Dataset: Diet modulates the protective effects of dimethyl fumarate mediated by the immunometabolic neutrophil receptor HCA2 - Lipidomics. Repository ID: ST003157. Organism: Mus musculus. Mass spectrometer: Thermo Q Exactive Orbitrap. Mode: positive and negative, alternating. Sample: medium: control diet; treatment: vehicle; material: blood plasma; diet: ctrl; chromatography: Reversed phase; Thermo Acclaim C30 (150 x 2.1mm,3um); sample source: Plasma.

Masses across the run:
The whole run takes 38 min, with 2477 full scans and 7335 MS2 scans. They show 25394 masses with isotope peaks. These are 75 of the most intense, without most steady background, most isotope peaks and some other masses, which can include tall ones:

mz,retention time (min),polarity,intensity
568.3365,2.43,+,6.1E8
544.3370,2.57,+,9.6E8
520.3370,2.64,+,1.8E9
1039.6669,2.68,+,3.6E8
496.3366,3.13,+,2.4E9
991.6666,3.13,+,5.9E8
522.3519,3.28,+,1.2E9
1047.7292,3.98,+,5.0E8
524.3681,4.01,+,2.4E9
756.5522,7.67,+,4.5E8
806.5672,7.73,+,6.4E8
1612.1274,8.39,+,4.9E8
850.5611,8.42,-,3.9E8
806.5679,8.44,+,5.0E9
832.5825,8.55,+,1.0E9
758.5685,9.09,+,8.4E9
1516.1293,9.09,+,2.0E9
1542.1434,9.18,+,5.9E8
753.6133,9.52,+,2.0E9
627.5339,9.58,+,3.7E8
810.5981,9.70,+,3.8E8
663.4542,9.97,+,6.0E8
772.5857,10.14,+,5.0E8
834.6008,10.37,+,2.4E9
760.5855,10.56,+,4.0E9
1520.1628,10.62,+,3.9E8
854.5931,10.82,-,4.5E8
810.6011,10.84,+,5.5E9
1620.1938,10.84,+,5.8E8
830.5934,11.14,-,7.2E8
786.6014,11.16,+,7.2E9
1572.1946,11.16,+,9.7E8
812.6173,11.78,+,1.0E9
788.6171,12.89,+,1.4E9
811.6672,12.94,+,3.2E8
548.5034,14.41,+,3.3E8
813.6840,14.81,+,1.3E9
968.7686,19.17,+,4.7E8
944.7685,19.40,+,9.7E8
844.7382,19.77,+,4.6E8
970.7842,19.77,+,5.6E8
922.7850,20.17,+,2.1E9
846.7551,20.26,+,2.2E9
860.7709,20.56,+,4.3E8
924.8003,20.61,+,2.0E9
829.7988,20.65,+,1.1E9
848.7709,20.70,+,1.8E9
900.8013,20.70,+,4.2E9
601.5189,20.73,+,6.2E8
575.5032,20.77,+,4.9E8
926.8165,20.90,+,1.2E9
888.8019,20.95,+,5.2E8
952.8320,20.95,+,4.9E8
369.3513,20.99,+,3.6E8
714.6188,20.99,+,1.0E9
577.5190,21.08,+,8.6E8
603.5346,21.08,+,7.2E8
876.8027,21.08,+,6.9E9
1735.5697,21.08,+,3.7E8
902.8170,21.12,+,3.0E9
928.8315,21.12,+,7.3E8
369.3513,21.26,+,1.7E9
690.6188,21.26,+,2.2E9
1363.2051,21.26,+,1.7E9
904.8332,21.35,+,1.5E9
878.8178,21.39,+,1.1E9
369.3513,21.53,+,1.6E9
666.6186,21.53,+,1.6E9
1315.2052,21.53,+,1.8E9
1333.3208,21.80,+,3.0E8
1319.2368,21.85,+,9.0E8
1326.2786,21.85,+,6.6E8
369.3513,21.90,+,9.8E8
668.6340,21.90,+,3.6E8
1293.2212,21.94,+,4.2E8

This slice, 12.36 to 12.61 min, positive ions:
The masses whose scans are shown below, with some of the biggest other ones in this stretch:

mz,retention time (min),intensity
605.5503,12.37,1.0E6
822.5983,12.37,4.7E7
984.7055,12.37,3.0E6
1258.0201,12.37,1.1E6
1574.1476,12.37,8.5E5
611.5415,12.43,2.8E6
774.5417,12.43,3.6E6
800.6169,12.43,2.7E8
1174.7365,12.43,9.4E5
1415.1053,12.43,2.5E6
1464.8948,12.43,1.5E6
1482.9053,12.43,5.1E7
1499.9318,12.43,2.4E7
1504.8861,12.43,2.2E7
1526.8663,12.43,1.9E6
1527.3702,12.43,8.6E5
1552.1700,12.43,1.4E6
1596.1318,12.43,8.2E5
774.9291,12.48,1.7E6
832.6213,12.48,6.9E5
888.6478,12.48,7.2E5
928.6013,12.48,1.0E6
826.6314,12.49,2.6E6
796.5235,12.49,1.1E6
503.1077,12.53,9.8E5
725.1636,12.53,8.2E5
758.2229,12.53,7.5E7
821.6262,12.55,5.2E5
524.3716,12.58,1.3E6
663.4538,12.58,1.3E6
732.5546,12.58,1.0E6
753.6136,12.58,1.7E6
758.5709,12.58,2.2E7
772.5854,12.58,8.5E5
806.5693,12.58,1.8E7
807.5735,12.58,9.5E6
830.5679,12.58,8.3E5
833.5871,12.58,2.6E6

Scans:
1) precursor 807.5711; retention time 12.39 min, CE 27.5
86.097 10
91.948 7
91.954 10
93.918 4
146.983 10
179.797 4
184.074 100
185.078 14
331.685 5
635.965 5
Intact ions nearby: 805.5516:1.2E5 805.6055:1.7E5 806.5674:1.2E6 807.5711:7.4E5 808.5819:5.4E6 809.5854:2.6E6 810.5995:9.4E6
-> Probably PC 38:6, C46H80NO8P, as [M+H]+. What was isolated is the M+1 isotope of that ion. Estimated probability 0.75.

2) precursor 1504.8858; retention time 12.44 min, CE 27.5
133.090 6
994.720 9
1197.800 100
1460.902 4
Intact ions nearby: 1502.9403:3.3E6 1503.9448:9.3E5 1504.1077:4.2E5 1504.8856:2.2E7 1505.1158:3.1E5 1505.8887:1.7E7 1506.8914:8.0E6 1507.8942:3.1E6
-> C73H131N3NaO27+; most likely C73H131N3O27 as [M+Na]+. No structure assigned. This ion alone may not settle the call. Estimated probability 0.70.
Peaks: 1460.902 C72H131N3NaO25+

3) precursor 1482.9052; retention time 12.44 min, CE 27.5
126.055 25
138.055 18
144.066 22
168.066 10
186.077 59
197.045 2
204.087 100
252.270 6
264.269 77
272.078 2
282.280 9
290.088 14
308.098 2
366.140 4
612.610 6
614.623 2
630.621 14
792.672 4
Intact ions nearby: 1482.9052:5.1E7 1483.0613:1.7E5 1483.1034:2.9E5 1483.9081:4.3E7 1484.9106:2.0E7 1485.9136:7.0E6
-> Comes out with scan 2, and the two masses fit one molecule, C73H131N3O27, as [M+Na]+ there and [M+H]+ here. The ion is then C73H132N3O27+.
Peaks: 126.055 C6H8NO2+ | 138.055 C7H8NO2+ | 144.066 C6H10NO3+ | 168.066 C8H10NO3+ | 186.077 C8H12NO4+ | 204.087 C8H14NO5+ | 252.270 C17H34N+ | 264.269 C18H34N+ | 282.280 C18H36NO+ | 290.088 C11H16NO8+
Possible structures for C73H131N3O27 [M+H]+ (probability): CCCCCCCCC=CCCCCCCCCCCCCCC(=O)NC(COC1OC(CO)C(OC2OC(CO)C(OC3OC(CO)C(O)C(O)C3NC(C)=O)C(OC3(C(=O)O)CC(O)C(NC(=O)CO)C(C(O)C(O)CO)O3)C2O)C(O)C1O)C(O)C=CCCCCCCCCCCCCC 10% | none of these 90%

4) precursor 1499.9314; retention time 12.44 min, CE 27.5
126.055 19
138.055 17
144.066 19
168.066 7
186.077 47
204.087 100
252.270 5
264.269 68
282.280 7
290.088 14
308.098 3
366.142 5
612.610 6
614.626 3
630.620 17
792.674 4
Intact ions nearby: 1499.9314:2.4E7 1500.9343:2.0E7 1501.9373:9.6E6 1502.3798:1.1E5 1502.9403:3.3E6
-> Appears at about the same time as scan 2, and the two masses fit one molecule, C73H131N3O27, as [M+Na]+ there and [M+NH4]+ here. So this ion is probably C73H135N4O27+.
Peaks: 126.055 C6H8NO2+ | 138.055 C7H8NO2+ | 144.066 C6H10NO3+ | 168.066 C8H10NO3+ | 186.077 C8H12NO4+ | 204.087 C8H14NO5+ | 252.270 C17H34N+ | 264.269 C18H34N+ | 282.280 C18H36NO+ | 290.088 C11H16NO8+ | 366.142 C14H24NO10+

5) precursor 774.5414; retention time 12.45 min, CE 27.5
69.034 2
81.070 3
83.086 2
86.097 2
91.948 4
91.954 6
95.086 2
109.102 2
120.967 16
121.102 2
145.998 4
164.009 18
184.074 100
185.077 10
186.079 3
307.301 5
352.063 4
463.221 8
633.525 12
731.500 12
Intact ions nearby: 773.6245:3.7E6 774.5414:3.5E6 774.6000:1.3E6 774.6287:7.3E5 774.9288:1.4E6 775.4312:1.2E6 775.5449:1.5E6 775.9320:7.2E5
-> Best ion formula, uncertain: C43H78NNaO7P+. This ion alone may not settle the call. Estimated probability 0.87. The spectrum may be mixed.
Peaks: 145.998 C2H6NNaO3P+ | 164.009 C2H8NNaO4P+ | 307.301 C21H39O+ | 463.221 C23H37NaO6P+ | 731.500 C41H73NaO7P+

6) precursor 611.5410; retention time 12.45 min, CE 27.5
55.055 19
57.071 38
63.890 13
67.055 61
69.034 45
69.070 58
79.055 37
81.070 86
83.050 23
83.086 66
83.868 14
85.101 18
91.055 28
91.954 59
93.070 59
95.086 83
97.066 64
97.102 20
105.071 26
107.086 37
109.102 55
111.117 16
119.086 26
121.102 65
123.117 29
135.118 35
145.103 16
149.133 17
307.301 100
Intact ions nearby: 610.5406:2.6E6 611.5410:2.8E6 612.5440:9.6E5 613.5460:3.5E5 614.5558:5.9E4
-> Best ion formula, uncertain: C41H71O3+.
Peaks: 55.055 C4H7+ | 57.071 C4H9+ | 67.055 C5H7+ | 69.034 C4H5O+ | 69.070 C5H9+ | 79.055 C6H7+ | 81.070 C6H9+ | 83.050 C5H7O+ | 83.086 C6H11+ | 85.101 C6H13+ | 91.055 C7H7+ | 93.070 C7H9+ | 95.086 C7H11+ | 97.066 C6H9O+ | 97.102 C7H13+ | 105.071 C8H9+ | 107.086 C8H11+ | 109.102 C8H13+ | 111.117 C8H15+ | 119.086 C9H11+ | 121.102 C9H13+ | 123.117 C9H15+ | 135.118 C10H15+ | 149.133 C11H17+ | 307.301 C21H39O+

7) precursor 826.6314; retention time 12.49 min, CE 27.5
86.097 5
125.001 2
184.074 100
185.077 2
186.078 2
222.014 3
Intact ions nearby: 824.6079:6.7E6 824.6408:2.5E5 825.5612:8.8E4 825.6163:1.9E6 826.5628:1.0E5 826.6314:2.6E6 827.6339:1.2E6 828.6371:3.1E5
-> Best ion formula, uncertain: C47H89NO8P+. Estimated probability 0.87.
Peaks: 86.097 C5H12N+ | 184.074 C5H15NO4P+

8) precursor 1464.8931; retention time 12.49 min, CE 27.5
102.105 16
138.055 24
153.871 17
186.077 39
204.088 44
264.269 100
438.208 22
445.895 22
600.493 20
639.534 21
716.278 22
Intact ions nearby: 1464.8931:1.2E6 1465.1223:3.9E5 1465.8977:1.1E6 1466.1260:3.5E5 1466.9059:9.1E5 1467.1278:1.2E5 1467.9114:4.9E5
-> Best ion formula, uncertain: C73H130N3O26+. This ion alone may not settle the call. Estimated probability 0.73.
Peaks: 138.055 C7H8NO2+ | 186.077 C8H12NO4+ | 204.088 C8H14NO5+ | 264.269 C18H34N+

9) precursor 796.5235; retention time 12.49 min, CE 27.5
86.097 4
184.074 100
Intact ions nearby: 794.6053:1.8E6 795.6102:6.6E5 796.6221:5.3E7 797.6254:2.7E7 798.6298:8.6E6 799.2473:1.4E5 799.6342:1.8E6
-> Probably PC 34:2, C42H80NO8P, as [M+K]+. This ion alone may not settle the call. Estimated probability 0.86. The spectrum may be mixed.

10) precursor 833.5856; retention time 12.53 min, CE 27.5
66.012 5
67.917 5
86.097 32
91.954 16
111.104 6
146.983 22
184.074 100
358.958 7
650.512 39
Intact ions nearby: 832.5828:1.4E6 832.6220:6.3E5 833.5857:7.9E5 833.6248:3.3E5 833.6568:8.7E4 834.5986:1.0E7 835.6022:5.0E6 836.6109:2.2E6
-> Probably PC 40:7, C48H82NO8P, as [M+H]+. What was isolated is the M+1 isotope of that ion. Estimated probability 0.87.

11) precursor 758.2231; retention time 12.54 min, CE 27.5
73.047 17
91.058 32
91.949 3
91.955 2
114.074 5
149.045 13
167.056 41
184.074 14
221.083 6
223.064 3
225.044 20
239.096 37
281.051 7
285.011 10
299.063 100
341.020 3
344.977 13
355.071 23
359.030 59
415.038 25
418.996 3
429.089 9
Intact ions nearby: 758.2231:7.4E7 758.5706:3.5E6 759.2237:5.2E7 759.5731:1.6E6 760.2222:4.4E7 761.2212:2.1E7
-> Reads as siloxane background ion. Estimated probability 0.95.

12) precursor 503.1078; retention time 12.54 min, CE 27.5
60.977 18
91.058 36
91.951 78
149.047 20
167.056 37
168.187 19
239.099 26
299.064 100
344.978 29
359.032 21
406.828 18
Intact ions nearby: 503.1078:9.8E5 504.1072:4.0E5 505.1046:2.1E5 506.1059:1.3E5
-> Reads as siloxane background ion. Estimated probability 0.95.

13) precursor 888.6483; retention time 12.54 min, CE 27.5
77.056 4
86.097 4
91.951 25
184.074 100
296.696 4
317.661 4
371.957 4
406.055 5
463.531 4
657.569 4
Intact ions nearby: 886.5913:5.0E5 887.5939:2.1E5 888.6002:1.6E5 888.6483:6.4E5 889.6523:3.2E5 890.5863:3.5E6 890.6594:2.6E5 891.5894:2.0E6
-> Fragments are those of a phosphatidylcholine. Mass fits PC 44:7, C52H90NO8P, as [M+H]+.
Peaks: 184.074 C5H15NO4P+

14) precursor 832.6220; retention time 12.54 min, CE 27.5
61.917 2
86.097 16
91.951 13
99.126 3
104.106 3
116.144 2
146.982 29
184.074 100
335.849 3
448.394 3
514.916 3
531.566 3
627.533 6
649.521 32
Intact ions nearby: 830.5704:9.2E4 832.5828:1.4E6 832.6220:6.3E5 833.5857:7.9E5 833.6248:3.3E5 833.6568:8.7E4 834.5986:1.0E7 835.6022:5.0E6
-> Best ion formula, uncertain: C49H87NO7P+. The spectrum may be mixed.
Peaks: 86.097 C5H12N+ | 184.074 C5H15NO4P+

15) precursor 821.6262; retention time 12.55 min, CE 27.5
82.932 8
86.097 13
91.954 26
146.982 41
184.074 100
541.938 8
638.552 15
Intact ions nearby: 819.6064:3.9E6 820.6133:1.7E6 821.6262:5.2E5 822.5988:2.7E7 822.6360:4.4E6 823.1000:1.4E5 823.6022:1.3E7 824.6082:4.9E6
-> Tentatively the lipid PC O-40:6 (C48H86NO7P, [M+H]+). What was isolated is the M+1 isotope of that ion. Estimated probability 0.52.

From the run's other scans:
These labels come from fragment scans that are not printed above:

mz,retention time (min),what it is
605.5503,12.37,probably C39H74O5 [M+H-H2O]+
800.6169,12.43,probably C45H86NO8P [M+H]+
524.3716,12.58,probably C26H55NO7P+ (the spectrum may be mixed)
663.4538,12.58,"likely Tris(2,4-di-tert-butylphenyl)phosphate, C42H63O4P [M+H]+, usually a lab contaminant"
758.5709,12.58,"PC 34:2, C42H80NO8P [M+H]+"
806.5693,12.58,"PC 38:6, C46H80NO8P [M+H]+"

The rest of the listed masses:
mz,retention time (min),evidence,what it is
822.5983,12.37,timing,probably [M+Na]+ of the molecule that gives 800.6169 (C45H86NO8P)
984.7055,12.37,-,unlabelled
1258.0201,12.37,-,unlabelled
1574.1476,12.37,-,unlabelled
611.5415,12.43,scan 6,tentatively C41H71O3+
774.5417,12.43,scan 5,tentatively C43H78NNaO7P+ (the spectrum may be mixed)
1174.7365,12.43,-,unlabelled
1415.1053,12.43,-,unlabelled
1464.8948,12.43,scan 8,tentatively C73H130N3O26+
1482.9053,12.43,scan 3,probably C73H131N3O27 [M+H]+
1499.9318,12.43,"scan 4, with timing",probably [M+NH4]+ of the molecule that gives 1482.9053 (C73H131N3O27)
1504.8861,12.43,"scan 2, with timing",probably [M+Na]+ of the molecule that gives 1482.9053 (C73H131N3O27)
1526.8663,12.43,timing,probably [M+2Na-H]+ of the molecule that gives 1482.9053 (C73H131N3O27)
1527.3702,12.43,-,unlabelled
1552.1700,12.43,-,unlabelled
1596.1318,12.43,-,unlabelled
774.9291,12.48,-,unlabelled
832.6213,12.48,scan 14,tentatively C49H87NO7P+ (the spectrum may be mixed)
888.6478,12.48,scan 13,"PC 44:7, C52H90NO8P [M+H]+"
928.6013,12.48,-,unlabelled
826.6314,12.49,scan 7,tentatively C47H89NO8P+
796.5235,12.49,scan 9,"likely PC 34:2, C42H80NO8P [M+K]+ (the spectrum may be mixed)"
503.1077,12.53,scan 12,probably a siloxane background ion
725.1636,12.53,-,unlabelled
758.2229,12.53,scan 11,probably a siloxane background ion
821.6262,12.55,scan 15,perhaps an isotope peak of C48H87NO7P+
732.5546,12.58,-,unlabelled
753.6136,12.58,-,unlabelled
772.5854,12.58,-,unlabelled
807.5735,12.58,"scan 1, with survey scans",probably an isotope peak of 806.5693
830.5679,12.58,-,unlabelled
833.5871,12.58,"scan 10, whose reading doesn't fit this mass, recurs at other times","unlabelled (perhaps background, or a peak's tail)"

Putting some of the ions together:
- At 12.43 min, 4 masses probably come from one molecule, C73H131N3O27: 1482.9053 [M+H]+, 1504.8861 [M+Na]+, 1499.9318 [M+NH4]+ and 1526.8663 [M+2Na-H]+.
- At 12.43 min, 2 masses probably come from one molecule, C45H86NO8P: 800.6169 [M+H]+ and 822.5983 [M+Na]+.